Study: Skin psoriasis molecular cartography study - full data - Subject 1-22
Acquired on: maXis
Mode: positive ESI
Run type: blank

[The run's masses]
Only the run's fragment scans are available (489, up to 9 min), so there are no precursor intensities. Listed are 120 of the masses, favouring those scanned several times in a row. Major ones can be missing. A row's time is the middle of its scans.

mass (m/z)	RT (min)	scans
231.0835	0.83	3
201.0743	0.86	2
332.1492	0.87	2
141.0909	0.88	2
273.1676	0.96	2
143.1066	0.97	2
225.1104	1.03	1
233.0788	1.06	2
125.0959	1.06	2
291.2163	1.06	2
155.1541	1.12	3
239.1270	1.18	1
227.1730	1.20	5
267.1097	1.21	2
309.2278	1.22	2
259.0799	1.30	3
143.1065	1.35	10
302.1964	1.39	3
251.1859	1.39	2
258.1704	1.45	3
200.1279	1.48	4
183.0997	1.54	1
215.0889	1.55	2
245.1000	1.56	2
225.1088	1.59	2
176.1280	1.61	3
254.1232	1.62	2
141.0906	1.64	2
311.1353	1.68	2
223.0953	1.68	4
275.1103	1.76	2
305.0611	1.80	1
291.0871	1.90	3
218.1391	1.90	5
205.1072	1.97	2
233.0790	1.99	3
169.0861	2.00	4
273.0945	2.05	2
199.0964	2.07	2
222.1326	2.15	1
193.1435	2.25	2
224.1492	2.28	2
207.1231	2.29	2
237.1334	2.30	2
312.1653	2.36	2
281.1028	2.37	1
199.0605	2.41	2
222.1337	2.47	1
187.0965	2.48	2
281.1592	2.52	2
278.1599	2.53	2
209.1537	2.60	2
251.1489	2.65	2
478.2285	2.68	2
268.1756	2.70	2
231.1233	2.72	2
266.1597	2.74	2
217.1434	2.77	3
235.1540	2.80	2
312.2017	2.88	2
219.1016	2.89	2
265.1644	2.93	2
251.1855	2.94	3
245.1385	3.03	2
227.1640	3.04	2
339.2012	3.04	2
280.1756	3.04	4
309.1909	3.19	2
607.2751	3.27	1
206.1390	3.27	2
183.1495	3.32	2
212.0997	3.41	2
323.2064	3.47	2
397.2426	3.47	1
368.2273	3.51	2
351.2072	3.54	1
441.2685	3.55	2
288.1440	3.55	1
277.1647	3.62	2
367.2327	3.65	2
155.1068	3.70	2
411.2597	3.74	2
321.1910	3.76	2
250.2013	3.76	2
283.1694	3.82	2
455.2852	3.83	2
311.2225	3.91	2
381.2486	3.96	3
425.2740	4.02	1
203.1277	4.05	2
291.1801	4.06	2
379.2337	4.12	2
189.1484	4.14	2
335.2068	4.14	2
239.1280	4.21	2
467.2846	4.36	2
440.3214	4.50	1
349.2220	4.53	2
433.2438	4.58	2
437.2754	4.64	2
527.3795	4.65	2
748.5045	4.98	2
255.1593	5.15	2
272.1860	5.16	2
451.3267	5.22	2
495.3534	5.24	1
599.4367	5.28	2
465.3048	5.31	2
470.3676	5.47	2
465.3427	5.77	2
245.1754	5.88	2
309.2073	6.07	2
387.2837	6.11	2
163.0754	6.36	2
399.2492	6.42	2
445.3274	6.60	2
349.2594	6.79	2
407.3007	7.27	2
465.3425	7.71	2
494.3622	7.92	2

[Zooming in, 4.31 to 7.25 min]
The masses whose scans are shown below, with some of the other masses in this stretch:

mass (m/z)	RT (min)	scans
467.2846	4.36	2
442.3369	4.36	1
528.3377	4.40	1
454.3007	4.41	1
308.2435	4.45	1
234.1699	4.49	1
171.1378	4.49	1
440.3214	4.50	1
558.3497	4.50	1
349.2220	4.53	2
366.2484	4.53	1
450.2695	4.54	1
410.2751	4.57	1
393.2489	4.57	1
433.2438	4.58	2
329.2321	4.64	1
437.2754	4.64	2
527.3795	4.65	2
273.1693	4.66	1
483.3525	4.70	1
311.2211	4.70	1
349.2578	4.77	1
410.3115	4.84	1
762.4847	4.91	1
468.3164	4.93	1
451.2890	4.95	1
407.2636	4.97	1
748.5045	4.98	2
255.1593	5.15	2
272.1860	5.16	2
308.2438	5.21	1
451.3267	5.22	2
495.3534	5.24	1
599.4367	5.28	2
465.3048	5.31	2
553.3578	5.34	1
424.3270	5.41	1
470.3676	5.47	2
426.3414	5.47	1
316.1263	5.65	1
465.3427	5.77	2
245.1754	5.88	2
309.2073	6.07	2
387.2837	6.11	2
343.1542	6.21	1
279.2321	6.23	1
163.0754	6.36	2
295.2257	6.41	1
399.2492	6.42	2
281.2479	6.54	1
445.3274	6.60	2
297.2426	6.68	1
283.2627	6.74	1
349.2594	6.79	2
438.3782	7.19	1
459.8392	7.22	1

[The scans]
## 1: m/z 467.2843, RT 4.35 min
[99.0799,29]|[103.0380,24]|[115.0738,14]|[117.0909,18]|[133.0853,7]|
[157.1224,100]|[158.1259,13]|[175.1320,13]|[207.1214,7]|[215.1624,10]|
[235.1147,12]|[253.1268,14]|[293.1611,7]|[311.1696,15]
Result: Ion C22H43O10+, likely [M+H]+ of C22H42O10; structure open. Class: Carboxylic acids and derivatives.
Peak formulas, by exact mass: 99.0799: C6H11O+ | 103.0380: C4H7O3+ | 117.0909: C6H13O2+ | 133.0853: C6H13O3+ | 157.1224: C9H17O2+ | 175.1320: C9H19O3+ | 207.1214: C9H19O5+ | 215.1624: C12H23O3+ | 253.1268: C10H21O7+ | 293.1611: C13H25O7+ | 311.1696: C13H27O8+

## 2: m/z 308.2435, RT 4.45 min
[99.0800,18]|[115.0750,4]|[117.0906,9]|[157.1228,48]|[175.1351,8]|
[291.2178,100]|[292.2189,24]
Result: Ion C15H34NO5+, likely [M+NH4]+ of C15H30O5; structure open.
Possible structures for C15H30O5 [M+NH4]+ (probability): 14% C=CCOCC(C)OCC(C)OCC(C)OCC(C)O | 86% other
Peak formulas, by exact mass: 99.0800: C6H11O+ | 115.0750: C6H11O2+ | 117.0906: C6H13O2+ | 157.1228: C9H17O2+ | 291.2178: C15H31O5+

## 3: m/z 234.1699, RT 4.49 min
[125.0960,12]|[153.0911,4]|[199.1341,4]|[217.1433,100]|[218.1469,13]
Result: Ion formula C11H24NO4+; adduct and structure open.
Peak formulas, by exact mass: 125.0960: C8H13O+ | 153.0911: C9H13O2+ | 199.1341: C11H19O3+ | 217.1433: C11H21O4+

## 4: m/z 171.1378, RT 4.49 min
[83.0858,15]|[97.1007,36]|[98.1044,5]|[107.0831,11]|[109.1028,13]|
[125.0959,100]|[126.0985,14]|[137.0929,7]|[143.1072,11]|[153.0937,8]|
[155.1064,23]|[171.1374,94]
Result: Precursor loses C2H4 to 143.1072, C2H6O to 125.0959. By mass alone: 143.1072 C8H15O2+, 97.1007 C7H13+, 83.0858 C6H11+. Candidate ion formulas, none certain: C10H19O2+, score 0.40. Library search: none.

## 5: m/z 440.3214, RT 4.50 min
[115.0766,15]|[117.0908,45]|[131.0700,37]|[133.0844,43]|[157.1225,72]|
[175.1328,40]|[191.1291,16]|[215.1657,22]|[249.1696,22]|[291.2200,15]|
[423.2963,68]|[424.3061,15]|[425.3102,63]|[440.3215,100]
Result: Precursor loses NH3 to 423.2963. No formula scored well. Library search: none.

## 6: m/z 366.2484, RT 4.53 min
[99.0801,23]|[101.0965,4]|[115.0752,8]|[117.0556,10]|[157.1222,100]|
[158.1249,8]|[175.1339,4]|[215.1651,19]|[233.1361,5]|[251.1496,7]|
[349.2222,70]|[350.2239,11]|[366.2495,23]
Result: Ion C17H36NO7+, likely [M+NH4]+ of C17H32O7; structure open.
Peak formulas, by exact mass: 99.0801: C6H11O+ | 101.0965: C6H13O+ | 115.0752: C6H11O2+ | 117.0556: C5H9O3+ | 157.1222: C9H17O2+ | 175.1339: C9H19O3+ | 215.1651: C12H23O3+ | 251.1496: C11H23O6+ | 349.2222: C17H33O7+ | 366.2495: C17H36NO7+ (precursor)

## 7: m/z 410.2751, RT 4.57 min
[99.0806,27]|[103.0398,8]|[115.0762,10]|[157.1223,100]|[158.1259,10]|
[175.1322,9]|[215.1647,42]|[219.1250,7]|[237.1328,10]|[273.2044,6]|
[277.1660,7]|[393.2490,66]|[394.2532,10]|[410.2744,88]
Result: Ion C19H40NO8+, likely [M+NH4]+ of C19H36O8; structure open. Class: Carboxylic acids and derivatives.
Peak formulas, by exact mass: 99.0806: C6H11O+ | 103.0398: C4H7O3+ | 115.0762: C6H11O2+ | 157.1223: C9H17O2+ | 175.1322: C9H19O3+ | 215.1647: C12H23O3+ | 237.1328: C10H21O6+ | 273.2044: C15H29O4+ | 277.1660: C13H25O6+ | 393.2490: C19H37O8+ | 410.2744: C19H40NO8+ (precursor)

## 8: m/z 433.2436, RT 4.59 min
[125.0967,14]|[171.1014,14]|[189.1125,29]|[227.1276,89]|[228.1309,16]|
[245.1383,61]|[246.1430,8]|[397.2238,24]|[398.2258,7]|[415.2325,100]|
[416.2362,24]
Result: Best ion formula, uncertain: C21H37O9+.
Peak formulas, by exact mass: 125.0967: C8H13O+ | 171.1014: C9H15O3+ | 189.1125: C9H17O4+ | 227.1276: C12H19O4+ | 245.1383: C12H21O5+ | 397.2238: C21H33O7+ | 415.2325: C21H35O8+

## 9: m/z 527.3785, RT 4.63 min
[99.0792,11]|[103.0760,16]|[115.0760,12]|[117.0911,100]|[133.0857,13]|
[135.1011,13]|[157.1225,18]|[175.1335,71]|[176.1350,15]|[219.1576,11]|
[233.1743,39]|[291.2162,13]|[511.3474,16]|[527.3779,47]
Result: Ion C26H55O10+, likely [M+H]+ of C26H54O10; structure open. Class: Organooxygen compounds.
Peak formulas, by exact mass: 99.0792: C6H11O+ | 103.0760: C5H11O2+ | 115.0760: C6H11O2+ | 117.0911: C6H13O2+ | 133.0857: C6H13O3+ | 135.1011: C6H15O3+ | 157.1225: C9H17O2+ | 175.1335: C9H19O3+ | 219.1576: C11H23O4+ | 233.1743: C12H25O4+ | 291.2162: C15H31O5+ | 511.3474: C25H51O10+ | 527.3779: C26H55O10+ (precursor)

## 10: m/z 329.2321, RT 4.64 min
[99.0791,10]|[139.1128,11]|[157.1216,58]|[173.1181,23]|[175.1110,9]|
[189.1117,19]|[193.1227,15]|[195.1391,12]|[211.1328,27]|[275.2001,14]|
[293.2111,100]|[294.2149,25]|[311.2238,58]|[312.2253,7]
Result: Ion C18H33O5+, likely [M+H]+ of C18H32O5; structure open.
Peak formulas, by exact mass: 139.1128: C9H15O+ | 157.1216: C9H17O2+ | 173.1181: C9H17O3+ | 175.1110: C12H15O+ | 189.1117: C9H17O4+ | 195.1391: C12H19O2+ | 211.1328: C12H19O3+ | 275.2001: C18H27O2+ | 293.2111: C18H29O3+ | 311.2238: C18H31O4+

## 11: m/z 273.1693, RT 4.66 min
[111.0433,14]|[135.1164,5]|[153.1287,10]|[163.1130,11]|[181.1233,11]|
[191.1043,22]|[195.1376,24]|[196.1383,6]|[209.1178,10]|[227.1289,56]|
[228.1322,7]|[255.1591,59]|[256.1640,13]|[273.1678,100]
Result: Ion C14H25O5+, likely [M+H]+ of C14H24O5; structure open.
Peak formulas, by exact mass: 111.0433: C6H7O2+ | 135.1164: C10H15+ | 181.1233: C11H17O2+ | 195.1376: C12H19O2+ | 209.1178: C12H17O3+ | 227.1289: C12H19O4+ | 255.1591: C14H23O4+ | 273.1678: C14H25O5+ (precursor)

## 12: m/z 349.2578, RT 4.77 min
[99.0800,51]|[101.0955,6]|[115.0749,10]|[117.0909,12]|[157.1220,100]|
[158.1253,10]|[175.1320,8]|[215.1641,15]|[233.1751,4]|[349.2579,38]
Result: Ion formula C18H37O6+; adduct and structure open.
Peak formulas, by exact mass: 99.0800: C6H11O+ | 101.0955: C6H13O+ | 115.0749: C6H11O2+ | 117.0909: C6H13O2+ | 157.1220: C9H17O2+ | 175.1320: C9H19O3+ | 215.1641: C12H23O3+ | 233.1751: C12H25O4+ | 349.2579: C18H37O6+ (precursor)

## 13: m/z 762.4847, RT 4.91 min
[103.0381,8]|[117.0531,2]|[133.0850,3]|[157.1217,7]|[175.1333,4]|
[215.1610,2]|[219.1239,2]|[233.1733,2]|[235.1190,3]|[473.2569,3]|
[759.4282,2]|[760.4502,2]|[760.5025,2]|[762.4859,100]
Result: By mass alone: 103.0381 C4H7O3+. No formula scored well. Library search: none.

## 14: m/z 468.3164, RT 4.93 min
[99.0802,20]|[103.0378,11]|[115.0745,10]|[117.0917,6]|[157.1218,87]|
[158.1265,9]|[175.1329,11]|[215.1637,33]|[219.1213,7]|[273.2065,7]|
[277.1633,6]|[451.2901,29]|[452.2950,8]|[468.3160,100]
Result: Ion C22H46NO9+, likely [M+NH4]+ of C22H42O9; structure open.
Peak formulas, by exact mass: 99.0802: C6H11O+ | 103.0378: C4H7O3+ | 115.0745: C6H11O2+ | 117.0917: C6H13O2+ | 157.1218: C9H17O2+ | 175.1329: C9H19O3+ | 215.1637: C12H23O3+ | 219.1213: C10H19O5+ | 273.2065: C15H29O4+ | 277.1633: C13H25O6+ | 451.2901: C22H43O9+ | 468.3160: C22H46NO9+ (precursor)

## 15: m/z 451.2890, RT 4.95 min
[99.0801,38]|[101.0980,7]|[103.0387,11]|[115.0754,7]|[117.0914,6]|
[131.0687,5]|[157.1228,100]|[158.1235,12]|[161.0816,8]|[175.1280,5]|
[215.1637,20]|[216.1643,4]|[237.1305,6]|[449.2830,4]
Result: Appears at about the same time as scan 14, and together they fit one molecule, C22H42O9, as [M+NH4]+ there and [M+H]+ here. So this ion is probably C22H43O9+.
Peak formulas, by exact mass: 99.0801: C6H11O+ | 103.0387: C4H7O3+ | 115.0754: C6H11O2+ | 117.0914: C6H13O2+ | 157.1228: C9H17O2+ | 161.0816: C7H13O4+ | 215.1637: C12H23O3+

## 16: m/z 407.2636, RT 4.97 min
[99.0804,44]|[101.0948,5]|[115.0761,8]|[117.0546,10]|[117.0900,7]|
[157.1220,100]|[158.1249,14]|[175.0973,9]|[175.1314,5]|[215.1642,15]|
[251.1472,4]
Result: Ion C20H39O8+, likely [M+H]+ of C20H38O8; structure open.
Peak formulas, by exact mass: 99.0804: C6H11O+ | 101.0948: C6H13O+ | 115.0761: C6H11O2+ | 117.0546: C5H9O3+ | 117.0900: C6H13O2+ | 157.1220: C9H17O2+ | 175.0973: C8H15O4+ | 175.1314: C9H19O3+ | 215.1642: C12H23O3+ | 251.1472: C11H23O6+

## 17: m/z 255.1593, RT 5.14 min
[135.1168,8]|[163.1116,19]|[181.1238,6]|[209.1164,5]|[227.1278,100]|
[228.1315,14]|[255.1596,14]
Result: Ion C14H23O4+, likely [M+H]+ of C14H22O4; structure open.
Peak formulas, by exact mass: 135.1168: C10H15+ | 163.1116: C11H15O+ | 209.1164: C12H17O3+ | 227.1278: C12H19O4+ | 255.1596: C14H23O4+ (precursor)

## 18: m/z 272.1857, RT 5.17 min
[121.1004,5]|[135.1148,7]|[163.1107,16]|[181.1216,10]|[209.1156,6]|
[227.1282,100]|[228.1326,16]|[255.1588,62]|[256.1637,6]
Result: Comes out with scan 17, and the two masses fit one molecule, C14H22O4, as [M+H]+ there and [M+NH4]+ here. So this ion is probably C14H26NO4+.
Peak formulas, by exact mass: 121.1004: C9H13+ | 163.1107: C11H15O+ | 181.1216: C11H17O2+ | 209.1156: C12H17O3+ | 227.1282: C12H19O4+ | 255.1588: C14H23O4+

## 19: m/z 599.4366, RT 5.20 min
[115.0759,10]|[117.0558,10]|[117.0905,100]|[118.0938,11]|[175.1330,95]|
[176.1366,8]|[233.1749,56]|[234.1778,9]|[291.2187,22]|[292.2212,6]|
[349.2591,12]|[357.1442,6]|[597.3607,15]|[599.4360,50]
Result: [M+H]+ of C30H62O11: PPG (10), CC(O)COC(C)COC(C)COC(C)COC(C)COC(C)COC(C)COC(C)COC(C)COC(C)CO, or an isomer much like it. Class: Organooxygen compounds.
Possible structures for C30H62O11 [M+H]+ (probability): 43% PPG (10), CC(O)COC(C)COC(C)COC(C)COC(C)COC(C)COC(C)COC(C)COC(C)COC(C)CO | 13% CC(O)COC(C)COC(C)COC(C)COC(C)COCC(C)OCC(C)OCC(C)OCC(C)OCC(C)O | 44% other
Peak formulas, by exact mass: 115.0759: C6H11O2+ | 117.0558: C5H9O3+ | 117.0905: C6H13O2+ | 175.1330: C9H19O3+ | 233.1749: C12H25O4+ | 349.2591: C18H37O6+ | 599.4360: C30H63O11+ (precursor)

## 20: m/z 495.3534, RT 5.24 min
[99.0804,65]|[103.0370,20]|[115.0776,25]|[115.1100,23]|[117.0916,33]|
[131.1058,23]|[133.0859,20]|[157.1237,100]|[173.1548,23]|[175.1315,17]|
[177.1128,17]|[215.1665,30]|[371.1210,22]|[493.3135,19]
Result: By mass alone: 173.1548 C10H21O2+, 117.0916 C6H13O2+. No formula scored well. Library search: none.

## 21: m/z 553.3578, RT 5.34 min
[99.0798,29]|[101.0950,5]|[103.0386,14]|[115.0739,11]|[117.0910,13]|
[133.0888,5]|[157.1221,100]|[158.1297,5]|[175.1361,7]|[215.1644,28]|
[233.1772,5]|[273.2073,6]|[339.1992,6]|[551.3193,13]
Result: Ion C27H53O11+, likely [M+H]+ of C27H52O11; structure open. Class: Carboxylic acids and derivatives.
Peak formulas, by exact mass: 99.0798: C6H11O+ | 101.0950: C6H13O+ | 103.0386: C4H7O3+ | 117.0910: C6H13O2+ | 157.1221: C9H17O2+ | 215.1644: C12H23O3+ | 273.2073: C15H29O4+ | 339.1992: C15H31O8+

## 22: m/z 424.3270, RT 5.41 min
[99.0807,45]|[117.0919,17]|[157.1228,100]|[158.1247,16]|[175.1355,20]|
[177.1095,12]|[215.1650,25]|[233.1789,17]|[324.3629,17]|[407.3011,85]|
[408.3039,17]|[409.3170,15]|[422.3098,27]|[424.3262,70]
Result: Ion formula C21H46NO7+; adduct and structure open.
Peak formulas, by exact mass: 99.0807: C6H11O+ | 117.0919: C6H13O2+ | 157.1228: C9H17O2+ | 175.1355: C12H17N+• | 215.1650: C12H23O3+ | 233.1789: C15H23NO+• | 407.3011: C21H43O7+ | 424.3262: C21H46NO7+ (precursor)

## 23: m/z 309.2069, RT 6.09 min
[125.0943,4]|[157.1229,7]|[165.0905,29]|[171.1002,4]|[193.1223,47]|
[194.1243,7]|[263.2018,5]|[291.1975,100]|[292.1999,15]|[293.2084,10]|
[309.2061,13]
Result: Ion C18H29O4+, likely [M+H]+ of C18H28O4; structure open.
Possible structures for C18H28O4 [M+H]+ (probability): 13% CCCc1oc(C(=O)CCCCCCCC(=O)O)c(C)c1C (in silico) | 87% other
Peak formulas, by exact mass: 157.1229: C9H17O2+ | 165.0905: C10H13O2+ | 171.1002: C9H15O3+ | 193.1223: C12H17O2+ | 263.2018: C17H27O2+ | 291.1975: C18H27O3+ | 309.2061: C18H29O4+ (precursor)

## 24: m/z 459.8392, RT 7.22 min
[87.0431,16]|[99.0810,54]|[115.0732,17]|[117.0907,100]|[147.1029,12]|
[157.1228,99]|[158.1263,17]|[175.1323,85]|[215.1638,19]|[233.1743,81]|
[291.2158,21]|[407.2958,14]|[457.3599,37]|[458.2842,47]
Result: By mass alone: 157.1228 C9H17O2+, 99.0810 C6H11O+, 87.0431 C4H7O2+. No formula scored well. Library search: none.

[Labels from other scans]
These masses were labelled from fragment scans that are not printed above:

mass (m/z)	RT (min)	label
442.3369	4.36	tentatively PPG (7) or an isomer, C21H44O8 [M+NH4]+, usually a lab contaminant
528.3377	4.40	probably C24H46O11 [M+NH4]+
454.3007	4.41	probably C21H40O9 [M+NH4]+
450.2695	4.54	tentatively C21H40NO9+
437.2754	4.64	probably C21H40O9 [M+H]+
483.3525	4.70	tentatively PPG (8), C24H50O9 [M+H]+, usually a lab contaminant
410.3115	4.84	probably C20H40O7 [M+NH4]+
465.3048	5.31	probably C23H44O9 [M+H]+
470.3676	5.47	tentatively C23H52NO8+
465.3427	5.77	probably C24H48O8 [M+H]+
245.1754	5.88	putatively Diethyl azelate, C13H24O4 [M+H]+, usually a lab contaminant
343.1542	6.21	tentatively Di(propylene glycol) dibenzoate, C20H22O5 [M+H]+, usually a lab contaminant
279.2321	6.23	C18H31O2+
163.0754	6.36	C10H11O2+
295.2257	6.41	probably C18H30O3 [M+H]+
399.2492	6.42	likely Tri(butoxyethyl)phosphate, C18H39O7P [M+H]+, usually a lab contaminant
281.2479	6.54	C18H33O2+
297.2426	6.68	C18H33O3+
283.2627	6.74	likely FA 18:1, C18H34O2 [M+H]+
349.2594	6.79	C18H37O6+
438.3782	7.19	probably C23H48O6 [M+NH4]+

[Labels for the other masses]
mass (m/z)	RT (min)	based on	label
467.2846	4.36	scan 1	probably C22H42O10 [M+H]+
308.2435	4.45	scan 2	probably C15H30O5 [M+NH4]+
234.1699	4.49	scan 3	C11H24NO4+
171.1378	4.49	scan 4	unknown
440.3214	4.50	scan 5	unknown
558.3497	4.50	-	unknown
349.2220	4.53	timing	probably [M+H]+ of the molecule that gives 366.2484 (C17H32O7)
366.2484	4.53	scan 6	probably C17H32O7 [M+NH4]+
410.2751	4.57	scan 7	probably C19H36O8 [M+NH4]+
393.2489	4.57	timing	probably [M+H]+ of the molecule that gives 410.2751 (C19H36O8)
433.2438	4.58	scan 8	tentatively C21H37O9+
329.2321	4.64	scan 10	probably C18H32O5 [M+H]+
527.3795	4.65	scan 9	probably C26H54O10 [M+H]+
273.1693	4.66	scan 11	probably C14H24O5 [M+H]+
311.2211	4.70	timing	probably [M+H-H2O]+ of the molecule that gives 329.2321 (C18H32O5)
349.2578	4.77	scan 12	C18H37O6+
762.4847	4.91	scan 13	unknown
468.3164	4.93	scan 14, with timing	probably [M+NH4]+ of the molecule that gives 451.2890 (C22H42O9)
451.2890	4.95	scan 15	probably C22H42O9 [M+H]+
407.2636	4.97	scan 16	probably C20H38O8 [M+H]+
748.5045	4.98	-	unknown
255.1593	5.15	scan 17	probably C14H22O4 [M+H]+
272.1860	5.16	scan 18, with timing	probably [M+NH4]+ of the molecule that gives 255.1593 (C14H22O4)
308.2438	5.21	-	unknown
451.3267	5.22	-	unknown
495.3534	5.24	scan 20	unknown
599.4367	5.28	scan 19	PPG (10) or an isomer, C30H62O11 [M+H]+, usually a lab contaminant
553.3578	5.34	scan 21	probably C27H52O11 [M+H]+
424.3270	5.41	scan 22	C21H46NO7+
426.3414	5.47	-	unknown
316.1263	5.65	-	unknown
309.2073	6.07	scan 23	probably C18H28O4 [M+H]+
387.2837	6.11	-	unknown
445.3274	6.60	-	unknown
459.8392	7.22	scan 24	unknown

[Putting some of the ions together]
- At 4.53 min, 2 masses probably come from one molecule, C17H32O7: 366.2484 [M+NH4]+ and 349.2220 [M+H]+.
- At 4.57 min, 2 masses probably come from one molecule, C19H36O8: 410.2751 [M+NH4]+ and 393.2489 [M+H]+.
- At 4.64 min, 2 masses probably come from one molecule, C18H32O5: 329.2321 [M+H]+ and 311.2211 [M+H-H2O]+.
- At 4.95 min, 2 masses probably come from one molecule, C22H42O9: 451.2890 [M+H]+ and 468.3164 [M+NH4]+.
- At 5.15 min, 2 masses probably come from one molecule, C14H22O4: 255.1593 [M+H]+ and 272.1860 [M+NH4]+.